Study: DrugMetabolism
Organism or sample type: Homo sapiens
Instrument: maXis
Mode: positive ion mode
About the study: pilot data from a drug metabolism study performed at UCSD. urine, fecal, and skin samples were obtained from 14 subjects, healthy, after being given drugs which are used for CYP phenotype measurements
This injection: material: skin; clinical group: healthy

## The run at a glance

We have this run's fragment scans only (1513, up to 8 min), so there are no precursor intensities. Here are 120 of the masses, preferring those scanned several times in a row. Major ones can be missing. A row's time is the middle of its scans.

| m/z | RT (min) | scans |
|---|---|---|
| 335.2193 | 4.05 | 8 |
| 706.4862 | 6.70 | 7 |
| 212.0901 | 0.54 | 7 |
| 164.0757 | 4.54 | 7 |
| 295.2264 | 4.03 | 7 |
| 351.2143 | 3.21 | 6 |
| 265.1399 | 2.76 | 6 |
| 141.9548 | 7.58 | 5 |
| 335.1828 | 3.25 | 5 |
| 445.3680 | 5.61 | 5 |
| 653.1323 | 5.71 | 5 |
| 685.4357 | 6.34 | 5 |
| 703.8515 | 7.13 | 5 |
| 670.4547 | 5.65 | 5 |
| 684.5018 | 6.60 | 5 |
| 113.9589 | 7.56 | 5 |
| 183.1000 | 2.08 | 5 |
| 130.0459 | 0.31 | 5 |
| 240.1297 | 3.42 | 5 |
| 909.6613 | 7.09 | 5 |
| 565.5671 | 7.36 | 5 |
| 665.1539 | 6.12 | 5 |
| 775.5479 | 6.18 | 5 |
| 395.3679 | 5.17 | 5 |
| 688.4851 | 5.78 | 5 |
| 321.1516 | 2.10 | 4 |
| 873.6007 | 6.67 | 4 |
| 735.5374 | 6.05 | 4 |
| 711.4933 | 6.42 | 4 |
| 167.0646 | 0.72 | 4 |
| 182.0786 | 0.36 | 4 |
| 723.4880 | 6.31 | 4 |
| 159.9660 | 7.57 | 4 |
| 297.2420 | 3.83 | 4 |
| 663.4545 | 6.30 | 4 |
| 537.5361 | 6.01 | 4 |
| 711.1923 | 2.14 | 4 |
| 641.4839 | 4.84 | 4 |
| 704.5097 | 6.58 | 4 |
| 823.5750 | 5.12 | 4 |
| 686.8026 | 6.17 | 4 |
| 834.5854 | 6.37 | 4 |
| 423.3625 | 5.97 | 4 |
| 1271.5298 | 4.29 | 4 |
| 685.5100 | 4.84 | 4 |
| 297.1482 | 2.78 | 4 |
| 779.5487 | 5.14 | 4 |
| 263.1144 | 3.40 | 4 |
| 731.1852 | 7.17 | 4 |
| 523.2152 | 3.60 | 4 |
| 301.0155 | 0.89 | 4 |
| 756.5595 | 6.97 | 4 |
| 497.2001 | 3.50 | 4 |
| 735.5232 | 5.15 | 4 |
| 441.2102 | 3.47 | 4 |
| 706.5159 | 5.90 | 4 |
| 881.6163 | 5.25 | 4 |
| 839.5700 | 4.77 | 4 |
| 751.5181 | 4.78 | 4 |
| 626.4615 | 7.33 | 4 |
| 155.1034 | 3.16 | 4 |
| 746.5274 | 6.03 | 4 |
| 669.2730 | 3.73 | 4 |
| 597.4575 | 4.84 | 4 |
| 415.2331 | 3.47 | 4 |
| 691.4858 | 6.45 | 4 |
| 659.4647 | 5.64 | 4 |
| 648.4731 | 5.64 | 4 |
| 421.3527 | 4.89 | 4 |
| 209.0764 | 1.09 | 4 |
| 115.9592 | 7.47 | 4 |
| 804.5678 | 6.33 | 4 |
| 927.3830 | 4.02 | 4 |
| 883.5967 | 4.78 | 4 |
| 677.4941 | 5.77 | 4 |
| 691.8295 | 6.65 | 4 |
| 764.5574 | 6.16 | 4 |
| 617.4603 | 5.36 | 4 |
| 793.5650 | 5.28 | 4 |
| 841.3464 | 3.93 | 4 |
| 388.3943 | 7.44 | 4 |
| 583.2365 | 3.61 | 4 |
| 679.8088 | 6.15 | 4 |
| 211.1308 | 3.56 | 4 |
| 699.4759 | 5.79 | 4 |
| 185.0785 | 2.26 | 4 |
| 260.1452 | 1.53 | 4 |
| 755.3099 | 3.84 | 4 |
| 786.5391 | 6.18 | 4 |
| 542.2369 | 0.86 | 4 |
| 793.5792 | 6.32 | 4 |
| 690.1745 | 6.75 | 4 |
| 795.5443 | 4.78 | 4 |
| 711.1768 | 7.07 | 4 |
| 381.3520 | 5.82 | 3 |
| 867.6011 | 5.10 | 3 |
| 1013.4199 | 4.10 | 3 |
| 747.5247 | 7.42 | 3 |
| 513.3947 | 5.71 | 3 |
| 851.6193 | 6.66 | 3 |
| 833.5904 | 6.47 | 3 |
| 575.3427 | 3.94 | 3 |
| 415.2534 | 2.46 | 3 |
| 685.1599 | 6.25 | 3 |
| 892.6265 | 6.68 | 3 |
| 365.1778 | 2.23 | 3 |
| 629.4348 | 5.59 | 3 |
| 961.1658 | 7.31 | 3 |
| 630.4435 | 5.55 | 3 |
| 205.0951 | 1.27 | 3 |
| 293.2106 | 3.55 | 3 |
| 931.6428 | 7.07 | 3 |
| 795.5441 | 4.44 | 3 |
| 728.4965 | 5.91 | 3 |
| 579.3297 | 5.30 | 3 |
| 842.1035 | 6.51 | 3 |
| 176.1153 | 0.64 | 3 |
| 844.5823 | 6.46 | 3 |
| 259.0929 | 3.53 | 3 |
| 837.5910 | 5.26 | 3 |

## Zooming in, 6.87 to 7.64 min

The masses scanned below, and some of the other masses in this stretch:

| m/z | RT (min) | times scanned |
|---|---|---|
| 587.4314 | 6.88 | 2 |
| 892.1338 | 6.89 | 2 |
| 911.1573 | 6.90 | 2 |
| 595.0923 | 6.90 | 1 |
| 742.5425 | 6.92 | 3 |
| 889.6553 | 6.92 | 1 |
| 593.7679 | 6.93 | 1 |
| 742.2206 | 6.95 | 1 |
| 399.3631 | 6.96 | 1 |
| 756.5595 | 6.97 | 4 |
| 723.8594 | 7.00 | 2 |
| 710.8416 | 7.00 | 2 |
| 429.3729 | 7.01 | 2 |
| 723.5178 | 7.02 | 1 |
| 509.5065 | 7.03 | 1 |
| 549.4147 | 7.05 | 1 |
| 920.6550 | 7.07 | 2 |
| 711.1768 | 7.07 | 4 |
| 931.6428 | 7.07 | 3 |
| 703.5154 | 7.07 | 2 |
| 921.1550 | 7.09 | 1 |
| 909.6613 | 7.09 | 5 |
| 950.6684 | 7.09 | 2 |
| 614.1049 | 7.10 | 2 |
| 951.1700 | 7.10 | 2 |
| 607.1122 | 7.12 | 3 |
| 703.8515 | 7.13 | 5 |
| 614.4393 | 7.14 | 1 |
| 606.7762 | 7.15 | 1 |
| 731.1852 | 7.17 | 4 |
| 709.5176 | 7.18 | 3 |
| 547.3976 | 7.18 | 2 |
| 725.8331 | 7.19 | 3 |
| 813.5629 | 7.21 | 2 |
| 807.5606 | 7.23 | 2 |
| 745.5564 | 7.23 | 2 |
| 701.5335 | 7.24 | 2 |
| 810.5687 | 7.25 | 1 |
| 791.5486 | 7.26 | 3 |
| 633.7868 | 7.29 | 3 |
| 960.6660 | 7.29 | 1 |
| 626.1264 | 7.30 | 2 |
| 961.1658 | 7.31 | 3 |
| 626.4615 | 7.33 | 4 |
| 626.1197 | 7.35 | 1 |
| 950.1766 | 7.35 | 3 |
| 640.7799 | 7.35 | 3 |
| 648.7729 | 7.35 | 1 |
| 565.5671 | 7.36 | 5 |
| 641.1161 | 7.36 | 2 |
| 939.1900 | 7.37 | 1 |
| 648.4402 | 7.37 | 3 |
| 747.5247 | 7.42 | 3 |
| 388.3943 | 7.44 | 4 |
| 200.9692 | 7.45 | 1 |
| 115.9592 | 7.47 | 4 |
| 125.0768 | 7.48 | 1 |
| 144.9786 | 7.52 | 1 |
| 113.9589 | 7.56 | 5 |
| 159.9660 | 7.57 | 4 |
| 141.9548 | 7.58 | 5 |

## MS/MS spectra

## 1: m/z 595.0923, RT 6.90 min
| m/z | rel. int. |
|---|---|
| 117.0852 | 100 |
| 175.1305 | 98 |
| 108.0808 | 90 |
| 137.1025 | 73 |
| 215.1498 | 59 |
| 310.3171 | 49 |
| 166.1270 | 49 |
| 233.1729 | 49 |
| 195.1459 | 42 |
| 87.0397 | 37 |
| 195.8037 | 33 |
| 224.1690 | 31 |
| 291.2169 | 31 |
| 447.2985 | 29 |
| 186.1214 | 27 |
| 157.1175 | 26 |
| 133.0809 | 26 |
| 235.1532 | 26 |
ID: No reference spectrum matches. Formula: undetermined. By mass alone: 108.0808 C7H10N+.

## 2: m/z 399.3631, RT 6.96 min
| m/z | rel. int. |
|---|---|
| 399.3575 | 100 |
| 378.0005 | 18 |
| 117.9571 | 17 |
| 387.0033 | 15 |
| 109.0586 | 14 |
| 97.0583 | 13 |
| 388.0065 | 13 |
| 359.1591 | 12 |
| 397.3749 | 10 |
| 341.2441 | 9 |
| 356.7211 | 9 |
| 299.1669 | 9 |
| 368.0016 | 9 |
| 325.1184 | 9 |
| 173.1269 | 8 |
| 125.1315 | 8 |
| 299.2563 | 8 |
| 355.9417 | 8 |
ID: Best ion formula, uncertain: C28H47O+. A better scan would help confirm this.

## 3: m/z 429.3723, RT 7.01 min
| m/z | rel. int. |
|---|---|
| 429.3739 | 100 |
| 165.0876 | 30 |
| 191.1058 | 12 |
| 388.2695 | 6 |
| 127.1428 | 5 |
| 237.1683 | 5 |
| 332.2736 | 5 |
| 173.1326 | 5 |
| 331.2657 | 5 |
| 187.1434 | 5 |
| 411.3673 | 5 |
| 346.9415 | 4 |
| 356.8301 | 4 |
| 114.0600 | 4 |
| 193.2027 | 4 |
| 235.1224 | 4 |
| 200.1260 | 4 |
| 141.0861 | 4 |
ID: Best ion formula, uncertain: C29H49O2+.

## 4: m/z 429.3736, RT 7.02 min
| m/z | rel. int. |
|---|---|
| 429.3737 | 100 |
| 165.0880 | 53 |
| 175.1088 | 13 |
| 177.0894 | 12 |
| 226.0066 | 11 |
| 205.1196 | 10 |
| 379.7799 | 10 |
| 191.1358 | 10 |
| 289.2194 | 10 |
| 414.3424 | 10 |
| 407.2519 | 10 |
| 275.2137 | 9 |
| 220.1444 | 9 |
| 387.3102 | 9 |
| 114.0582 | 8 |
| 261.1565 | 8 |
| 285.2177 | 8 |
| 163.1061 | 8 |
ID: Best ion formula, uncertain: C29H49O2+.

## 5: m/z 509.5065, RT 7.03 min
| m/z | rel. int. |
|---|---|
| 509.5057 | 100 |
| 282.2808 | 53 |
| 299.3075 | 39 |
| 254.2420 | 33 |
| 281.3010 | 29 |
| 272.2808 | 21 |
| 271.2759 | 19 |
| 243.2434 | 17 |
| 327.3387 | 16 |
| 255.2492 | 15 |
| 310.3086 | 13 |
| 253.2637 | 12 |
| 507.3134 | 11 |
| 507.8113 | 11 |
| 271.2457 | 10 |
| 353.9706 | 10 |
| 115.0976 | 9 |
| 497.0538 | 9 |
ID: Composition C32H65N2O2+; not identified further. A better scan would help confirm this.

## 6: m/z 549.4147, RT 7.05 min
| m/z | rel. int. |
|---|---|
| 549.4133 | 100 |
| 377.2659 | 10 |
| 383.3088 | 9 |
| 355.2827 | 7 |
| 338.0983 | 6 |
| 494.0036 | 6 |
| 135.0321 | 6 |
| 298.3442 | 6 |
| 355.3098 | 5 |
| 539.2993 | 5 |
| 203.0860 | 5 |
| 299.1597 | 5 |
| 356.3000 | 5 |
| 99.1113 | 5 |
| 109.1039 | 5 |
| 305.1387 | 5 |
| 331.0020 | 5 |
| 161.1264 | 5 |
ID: Best ion formula, uncertain: C31H58NaO6+. A better scan would help confirm this.

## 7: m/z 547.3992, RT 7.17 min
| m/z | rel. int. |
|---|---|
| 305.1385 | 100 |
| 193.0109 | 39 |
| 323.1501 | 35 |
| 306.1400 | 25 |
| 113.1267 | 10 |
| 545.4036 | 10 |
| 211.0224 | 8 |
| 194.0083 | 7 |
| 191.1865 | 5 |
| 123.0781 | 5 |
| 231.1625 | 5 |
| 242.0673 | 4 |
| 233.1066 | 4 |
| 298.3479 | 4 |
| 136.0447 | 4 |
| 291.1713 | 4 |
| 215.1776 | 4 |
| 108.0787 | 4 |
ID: C33H55O6+; most likely C33H54O6 as [M+H]+. No structure assigned. Confidence 0.92.
Annotated peaks: m/z 323.1501 C17H23O6+; m/z 305.1385 C17H21O5+; m/z 211.0224 C9H7O6+; m/z 193.0109 C9H5O5+

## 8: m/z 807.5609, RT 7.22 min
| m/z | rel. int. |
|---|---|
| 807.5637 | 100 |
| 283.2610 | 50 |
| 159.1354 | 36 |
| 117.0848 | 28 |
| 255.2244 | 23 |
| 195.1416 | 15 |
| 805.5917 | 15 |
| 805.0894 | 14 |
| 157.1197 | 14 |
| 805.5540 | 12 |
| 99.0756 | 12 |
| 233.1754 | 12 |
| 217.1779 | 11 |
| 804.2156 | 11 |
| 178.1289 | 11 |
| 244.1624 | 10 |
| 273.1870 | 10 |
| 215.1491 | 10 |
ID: Best ion formula, uncertain: C45H80N2O8P+. A better scan would help confirm this.

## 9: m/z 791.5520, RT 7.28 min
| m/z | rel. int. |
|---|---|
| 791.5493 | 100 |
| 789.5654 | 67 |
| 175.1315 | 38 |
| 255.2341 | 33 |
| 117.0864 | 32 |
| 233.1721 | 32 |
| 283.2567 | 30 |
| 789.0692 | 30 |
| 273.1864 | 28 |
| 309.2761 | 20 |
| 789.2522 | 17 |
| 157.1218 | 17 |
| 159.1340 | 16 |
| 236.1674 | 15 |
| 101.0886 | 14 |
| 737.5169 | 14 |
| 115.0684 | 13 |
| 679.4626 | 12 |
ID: Best ion formula, uncertain: C44H81NaO8P+. This ion alone may not settle the call.

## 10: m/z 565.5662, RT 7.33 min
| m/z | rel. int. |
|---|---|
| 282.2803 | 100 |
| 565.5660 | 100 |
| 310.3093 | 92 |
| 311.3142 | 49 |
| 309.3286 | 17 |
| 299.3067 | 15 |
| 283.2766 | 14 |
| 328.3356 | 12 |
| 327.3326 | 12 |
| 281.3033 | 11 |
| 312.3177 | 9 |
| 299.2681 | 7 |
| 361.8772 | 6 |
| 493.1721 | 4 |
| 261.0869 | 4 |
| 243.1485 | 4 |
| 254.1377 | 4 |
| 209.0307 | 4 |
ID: Tentatively N-[2-(hexadecanoylamino)ethyl]octadecanamide, CCCCCCCCCCCCCCCCCC(=O)NCCNC(=O)CCCCCCCCCCCCCCC or a related isomer (C36H72N2O2, [M+H]+). Confidence 0.69.
Annotated peaks: m/z 565.5660 C36H73N2O2+ (precursor); m/z 327.3326 C20H43N2O+; m/z 310.3093 C20H40NO+; m/z 299.3067 C18H39N2O+; m/z 299.2681 C17H35N2O2+; m/z 282.2803 C18H36NO+

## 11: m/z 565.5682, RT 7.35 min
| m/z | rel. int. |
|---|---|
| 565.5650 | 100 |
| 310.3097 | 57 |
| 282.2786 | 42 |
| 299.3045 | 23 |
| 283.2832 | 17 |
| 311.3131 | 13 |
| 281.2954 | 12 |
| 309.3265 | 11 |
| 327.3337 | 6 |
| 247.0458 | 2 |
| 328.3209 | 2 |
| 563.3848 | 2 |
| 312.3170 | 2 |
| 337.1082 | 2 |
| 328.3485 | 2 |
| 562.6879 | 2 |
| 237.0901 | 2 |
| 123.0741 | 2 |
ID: Likely N-[2-(hexadecanoylamino)ethyl]octadecanamide, CCCCCCCCCCCCCCCCCC(=O)NCCNC(=O)CCCCCCCCCCCCCCC or a close isomer (C36H72N2O2, [M+H]+). Confidence 0.72.
Annotated peaks: m/z 565.5650 C36H73N2O2+ (precursor); m/z 327.3337 C20H43N2O+; m/z 310.3097 C20H40NO+; m/z 309.3265 C20H41N2+; m/z 299.3045 C18H39N2O+; m/z 282.2786 C18H36NO+; m/z 281.2954 C18H37N2+

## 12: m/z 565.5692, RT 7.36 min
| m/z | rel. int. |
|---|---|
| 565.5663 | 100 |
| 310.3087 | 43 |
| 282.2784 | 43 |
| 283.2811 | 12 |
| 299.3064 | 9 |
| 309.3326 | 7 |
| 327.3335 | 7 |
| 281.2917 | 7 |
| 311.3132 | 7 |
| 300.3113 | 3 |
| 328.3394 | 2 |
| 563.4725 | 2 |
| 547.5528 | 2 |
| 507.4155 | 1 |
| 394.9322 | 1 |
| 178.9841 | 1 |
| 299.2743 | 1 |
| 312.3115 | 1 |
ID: Likely N-[2-(hexadecanoylamino)ethyl]octadecanamide, CCCCCCCCCCCCCCCCCC(=O)NCCNC(=O)CCCCCCCCCCCCCCC or a close isomer (C36H72N2O2, [M+H]+). Confidence 0.71.
Annotated peaks: m/z 565.5663 C36H73N2O2+ (precursor); m/z 327.3335 C20H43N2O+; m/z 310.3087 C20H40NO+; m/z 299.3064 C18H39N2O+; m/z 282.2784 C18H36NO+; m/z 281.2917 C18H37N2+

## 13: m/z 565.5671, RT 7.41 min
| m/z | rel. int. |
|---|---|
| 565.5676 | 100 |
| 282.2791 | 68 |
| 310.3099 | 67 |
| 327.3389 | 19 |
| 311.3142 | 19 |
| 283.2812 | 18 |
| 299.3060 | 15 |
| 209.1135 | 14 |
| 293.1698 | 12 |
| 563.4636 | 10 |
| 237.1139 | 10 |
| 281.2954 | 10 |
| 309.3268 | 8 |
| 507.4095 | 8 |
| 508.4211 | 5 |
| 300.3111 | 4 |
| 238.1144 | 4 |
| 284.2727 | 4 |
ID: Best ion formula, uncertain: C36H73N2O2+. Confidence 0.58.
Annotated peaks: m/z 565.5676 C36H73N2O2+ (precursor); m/z 327.3389 C20H43N2O+; m/z 310.3099 C20H40NO+; m/z 309.3268 C20H41N2+; m/z 299.3060 C18H39N2O+; m/z 282.2791 C18H36NO+; m/z 281.2954 C18H37N2+
Ranked candidates for C36H72N2O2 [M+H]+: 0.21 N-[2-(hexadecanoylamino)ethyl]octadecanamide, CCCCCCCCCCCCCCCCCC(=O)NCCNC(=O)CCCCCCCCCCCCCCC; 0.11 N-[4-(hexadecanoylamino)butyl]hexadecanamide, CCCCCCCCCCCCCCCC(=O)NCCCCNC(=O)CCCCCCCCCCCCCCC; 0.68 other

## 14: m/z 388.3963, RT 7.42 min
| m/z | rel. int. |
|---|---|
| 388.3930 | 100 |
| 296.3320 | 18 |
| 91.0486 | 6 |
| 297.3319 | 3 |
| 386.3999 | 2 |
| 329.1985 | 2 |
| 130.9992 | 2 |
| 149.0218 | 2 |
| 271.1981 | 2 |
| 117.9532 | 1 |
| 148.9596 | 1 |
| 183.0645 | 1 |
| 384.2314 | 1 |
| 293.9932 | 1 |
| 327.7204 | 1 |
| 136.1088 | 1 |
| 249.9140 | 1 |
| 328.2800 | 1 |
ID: Tentatively N-Benzyldimethylstearyl ammonium, CCCCCCCCCCCCCCCCCC[N+](C)(C)Cc1ccccc1 or a related isomer (C27H50N, [M]+). Confidence 0.58.
Annotated peaks: m/z 388.3930 C27H50N+ (precursor); m/z 296.3320 C20H42N+ loss of C7H8

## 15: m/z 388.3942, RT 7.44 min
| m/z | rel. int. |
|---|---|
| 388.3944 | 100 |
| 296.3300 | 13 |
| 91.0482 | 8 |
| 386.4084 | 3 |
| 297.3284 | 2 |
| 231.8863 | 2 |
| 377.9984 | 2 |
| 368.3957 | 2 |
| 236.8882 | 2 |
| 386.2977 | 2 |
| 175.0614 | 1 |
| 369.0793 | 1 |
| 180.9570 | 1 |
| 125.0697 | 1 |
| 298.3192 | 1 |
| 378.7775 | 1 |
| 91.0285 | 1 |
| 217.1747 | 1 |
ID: Likely N-Benzyldimethylstearyl ammonium, CCCCCCCCCCCCCCCCCC[N+](C)(C)Cc1ccccc1 or a close isomer (C27H50N, [M]+).

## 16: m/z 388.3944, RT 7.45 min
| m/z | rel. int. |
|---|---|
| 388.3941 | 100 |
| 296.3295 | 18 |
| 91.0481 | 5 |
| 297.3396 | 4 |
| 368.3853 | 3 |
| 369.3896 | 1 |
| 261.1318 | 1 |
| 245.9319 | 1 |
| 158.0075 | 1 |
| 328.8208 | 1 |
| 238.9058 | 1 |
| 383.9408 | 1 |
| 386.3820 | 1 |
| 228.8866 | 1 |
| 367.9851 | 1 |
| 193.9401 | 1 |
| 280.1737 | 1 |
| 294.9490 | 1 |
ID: Likely N-Benzyldimethylstearyl ammonium, CCCCCCCCCCCCCCCCCC[N+](C)(C)Cc1ccccc1 or a close isomer (C27H50N, [M]+). A better scan would help confirm this. Confidence 0.82.
Annotated peaks: m/z 388.3941 C27H50N+ (precursor); m/z 296.3295 C20H42N+ loss of C7H8
Ranked candidates for C27H50N [M]+: 0.31 N-Benzyldimethylstearyl ammonium, CCCCCCCCCCCCCCCCCC[N+](C)(C)Cc1ccccc1; 0.06 benzyl-methyl-octyl-undecylazanium, CCCCCCCCCCC[N+](C)(CCCCCCCC)Cc1ccccc1; 0.03 benzyl-dimethyl-octadecan-3-ylazanium, CCCCCCCCCCCCCCCC(CC)[N+](C)(C)Cc1ccccc1; 0.03 benzyl-dimethyl-octadecan-2-ylazanium, CCCCCCCCCCCCCCCCC(C)[N+](C)(C)Cc1ccccc1; 0.57 other

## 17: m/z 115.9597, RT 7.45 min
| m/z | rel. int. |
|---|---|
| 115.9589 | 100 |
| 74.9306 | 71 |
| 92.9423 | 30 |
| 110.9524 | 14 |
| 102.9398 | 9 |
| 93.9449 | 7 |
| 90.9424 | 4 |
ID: Reads as inorganic or metal-containing ion. Confidence 0.80.

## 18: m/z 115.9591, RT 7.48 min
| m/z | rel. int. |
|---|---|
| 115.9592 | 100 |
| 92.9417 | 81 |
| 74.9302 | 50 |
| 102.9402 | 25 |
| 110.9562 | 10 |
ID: Reads as inorganic or metal-containing ion. Confidence 0.80.

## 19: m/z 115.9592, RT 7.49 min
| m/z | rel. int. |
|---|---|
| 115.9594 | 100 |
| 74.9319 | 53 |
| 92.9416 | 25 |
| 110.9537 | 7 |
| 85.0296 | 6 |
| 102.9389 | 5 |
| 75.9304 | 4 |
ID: Reads as inorganic or metal-containing ion. Confidence 0.80.

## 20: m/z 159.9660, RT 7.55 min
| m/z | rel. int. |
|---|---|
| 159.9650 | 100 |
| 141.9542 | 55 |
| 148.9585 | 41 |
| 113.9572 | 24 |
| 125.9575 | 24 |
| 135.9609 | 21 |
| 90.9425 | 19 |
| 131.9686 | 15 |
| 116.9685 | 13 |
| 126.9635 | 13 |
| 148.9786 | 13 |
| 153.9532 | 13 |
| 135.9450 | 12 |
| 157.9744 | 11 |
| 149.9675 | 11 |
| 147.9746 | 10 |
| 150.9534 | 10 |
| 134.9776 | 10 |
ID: Reads as inorganic or metal-containing ion. A better scan would help confirm this. Confidence 0.75.

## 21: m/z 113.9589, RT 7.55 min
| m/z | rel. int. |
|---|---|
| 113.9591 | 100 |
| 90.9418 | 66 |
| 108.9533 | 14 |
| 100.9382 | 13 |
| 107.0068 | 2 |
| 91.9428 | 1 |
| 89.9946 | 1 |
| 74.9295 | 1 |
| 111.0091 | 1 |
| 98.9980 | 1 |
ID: Reads as inorganic or metal-containing ion. Confidence 0.80.

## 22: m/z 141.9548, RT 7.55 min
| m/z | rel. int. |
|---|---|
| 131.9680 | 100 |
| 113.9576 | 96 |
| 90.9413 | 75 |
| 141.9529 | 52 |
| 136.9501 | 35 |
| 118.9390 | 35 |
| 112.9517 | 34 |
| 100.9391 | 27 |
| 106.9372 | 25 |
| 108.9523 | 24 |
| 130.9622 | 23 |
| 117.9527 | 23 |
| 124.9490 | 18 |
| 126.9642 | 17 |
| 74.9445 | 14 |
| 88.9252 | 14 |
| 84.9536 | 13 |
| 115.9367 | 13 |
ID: Reads as inorganic or metal-containing ion. Confidence 0.80.

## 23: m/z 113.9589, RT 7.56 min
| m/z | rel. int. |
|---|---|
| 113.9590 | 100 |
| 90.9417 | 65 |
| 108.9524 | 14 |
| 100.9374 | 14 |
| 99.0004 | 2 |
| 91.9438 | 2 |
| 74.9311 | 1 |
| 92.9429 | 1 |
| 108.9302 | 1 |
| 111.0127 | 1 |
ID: Reads as inorganic or metal-containing ion. Confidence 0.80.

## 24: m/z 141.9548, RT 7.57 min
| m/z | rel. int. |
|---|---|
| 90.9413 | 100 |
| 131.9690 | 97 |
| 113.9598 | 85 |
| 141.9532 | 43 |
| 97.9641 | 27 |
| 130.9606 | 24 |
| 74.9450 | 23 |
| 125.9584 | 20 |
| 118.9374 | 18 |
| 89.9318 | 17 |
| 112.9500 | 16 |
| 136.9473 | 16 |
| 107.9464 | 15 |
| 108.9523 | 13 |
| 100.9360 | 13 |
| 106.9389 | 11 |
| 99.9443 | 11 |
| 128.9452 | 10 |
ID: Reads as inorganic or metal-containing ion. Confidence 0.80.

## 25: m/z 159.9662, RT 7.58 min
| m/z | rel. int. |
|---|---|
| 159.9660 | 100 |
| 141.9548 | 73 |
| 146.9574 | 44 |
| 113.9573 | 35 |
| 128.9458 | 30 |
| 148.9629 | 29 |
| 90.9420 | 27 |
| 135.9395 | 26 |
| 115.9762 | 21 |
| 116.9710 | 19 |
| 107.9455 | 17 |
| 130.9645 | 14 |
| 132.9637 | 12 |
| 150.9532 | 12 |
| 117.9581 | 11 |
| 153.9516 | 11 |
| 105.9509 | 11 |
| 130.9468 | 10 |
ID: Reads as inorganic or metal-containing ion. A better scan would help confirm this. Confidence 0.77.

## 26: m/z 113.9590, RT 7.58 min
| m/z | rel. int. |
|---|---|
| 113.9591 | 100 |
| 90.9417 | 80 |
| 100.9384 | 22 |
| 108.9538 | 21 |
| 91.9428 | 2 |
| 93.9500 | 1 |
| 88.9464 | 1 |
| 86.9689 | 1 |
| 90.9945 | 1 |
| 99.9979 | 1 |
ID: Reads as inorganic or metal-containing ion. Confidence 0.80.

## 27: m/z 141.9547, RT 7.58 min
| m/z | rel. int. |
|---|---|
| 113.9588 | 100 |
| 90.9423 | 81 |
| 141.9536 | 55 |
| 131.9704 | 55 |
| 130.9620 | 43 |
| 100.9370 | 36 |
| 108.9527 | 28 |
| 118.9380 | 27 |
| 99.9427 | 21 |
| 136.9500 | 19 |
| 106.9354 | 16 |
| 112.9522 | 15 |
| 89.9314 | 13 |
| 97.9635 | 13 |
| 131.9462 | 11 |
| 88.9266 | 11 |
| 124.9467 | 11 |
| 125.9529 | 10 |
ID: Reads as inorganic or metal-containing ion. Confidence 0.80.

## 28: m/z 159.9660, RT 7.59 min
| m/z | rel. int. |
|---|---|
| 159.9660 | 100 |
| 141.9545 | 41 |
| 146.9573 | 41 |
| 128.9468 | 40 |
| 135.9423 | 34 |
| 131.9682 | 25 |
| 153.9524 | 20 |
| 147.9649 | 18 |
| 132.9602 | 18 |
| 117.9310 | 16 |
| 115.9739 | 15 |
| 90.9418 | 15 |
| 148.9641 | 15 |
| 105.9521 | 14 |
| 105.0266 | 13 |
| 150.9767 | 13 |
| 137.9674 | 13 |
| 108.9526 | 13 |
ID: Reads as inorganic or metal-containing ion. A better scan would help confirm this. Confidence 0.78.

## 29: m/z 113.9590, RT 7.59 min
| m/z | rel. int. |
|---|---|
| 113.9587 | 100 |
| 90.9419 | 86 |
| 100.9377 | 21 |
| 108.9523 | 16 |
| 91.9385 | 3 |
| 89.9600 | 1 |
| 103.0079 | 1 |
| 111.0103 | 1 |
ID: Reads as inorganic or metal-containing ion. A better scan would help confirm this. Confidence 0.78.

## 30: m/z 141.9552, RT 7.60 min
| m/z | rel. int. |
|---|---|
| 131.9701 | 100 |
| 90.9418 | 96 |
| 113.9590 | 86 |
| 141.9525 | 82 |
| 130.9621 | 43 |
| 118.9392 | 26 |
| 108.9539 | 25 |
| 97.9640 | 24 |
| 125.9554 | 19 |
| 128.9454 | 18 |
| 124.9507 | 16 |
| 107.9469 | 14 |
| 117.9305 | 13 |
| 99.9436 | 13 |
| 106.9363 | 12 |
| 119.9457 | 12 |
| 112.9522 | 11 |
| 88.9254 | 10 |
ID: Reads as inorganic or metal-containing ion. Confidence 0.80.

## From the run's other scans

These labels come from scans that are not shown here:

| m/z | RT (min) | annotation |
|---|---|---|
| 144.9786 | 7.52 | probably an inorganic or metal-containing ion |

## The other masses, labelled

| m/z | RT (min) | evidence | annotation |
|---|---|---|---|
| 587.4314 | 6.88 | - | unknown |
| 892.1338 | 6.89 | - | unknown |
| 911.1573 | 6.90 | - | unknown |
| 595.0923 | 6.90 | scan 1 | unknown |
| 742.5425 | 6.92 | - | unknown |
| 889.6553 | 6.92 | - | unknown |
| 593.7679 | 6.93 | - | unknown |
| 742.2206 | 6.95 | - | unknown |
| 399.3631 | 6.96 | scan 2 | tentatively C28H47O+ |
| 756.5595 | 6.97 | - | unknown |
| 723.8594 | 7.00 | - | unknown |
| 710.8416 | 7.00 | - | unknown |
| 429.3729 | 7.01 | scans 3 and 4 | tentatively C29H49O2+ |
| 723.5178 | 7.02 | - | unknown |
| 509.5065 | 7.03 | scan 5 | probably C32H65N2O2+ |
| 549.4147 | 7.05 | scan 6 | tentatively C31H58NaO6+ |
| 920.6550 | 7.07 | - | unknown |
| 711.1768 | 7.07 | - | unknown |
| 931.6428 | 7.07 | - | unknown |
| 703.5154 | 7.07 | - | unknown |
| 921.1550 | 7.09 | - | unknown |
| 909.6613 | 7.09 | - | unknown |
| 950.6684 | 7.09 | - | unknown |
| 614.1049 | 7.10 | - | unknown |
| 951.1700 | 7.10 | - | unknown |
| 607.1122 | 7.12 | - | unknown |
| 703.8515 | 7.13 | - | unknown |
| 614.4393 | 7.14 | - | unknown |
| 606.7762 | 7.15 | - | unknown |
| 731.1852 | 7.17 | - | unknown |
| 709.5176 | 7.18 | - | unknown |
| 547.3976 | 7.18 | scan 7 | probably C33H54O6 [M+H]+ |
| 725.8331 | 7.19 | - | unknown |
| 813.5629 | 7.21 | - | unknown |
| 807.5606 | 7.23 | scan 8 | tentatively C45H80N2O8P+ |
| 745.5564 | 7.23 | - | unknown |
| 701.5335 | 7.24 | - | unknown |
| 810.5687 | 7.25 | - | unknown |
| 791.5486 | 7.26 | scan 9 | tentatively C44H81NaO8P+ |
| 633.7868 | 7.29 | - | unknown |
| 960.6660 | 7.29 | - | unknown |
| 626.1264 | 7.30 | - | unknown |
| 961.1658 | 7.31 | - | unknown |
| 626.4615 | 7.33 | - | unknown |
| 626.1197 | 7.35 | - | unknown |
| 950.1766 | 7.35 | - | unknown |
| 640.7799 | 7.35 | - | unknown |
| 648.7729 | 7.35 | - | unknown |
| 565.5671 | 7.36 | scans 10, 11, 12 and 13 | likely N-[2-(hexadecanoylamino)ethyl]octadecanamide or an isomer, C36H72N2O2 [M+H]+, usually a lab contaminant |
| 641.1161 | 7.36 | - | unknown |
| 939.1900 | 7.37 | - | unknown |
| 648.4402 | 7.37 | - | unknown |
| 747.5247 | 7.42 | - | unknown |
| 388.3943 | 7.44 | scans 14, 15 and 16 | likely N-Benzyldimethylstearyl ammonium or an isomer, C27H50N [M]+, usually a lab contaminant |
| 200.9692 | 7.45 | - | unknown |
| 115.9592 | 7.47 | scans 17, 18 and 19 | probably an inorganic or metal-containing ion |
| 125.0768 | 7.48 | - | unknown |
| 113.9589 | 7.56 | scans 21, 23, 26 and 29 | probably an inorganic or metal-containing ion |
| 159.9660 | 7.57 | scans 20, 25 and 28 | probably an inorganic or metal-containing ion |
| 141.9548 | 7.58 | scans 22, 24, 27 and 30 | probably an inorganic or metal-containing ion |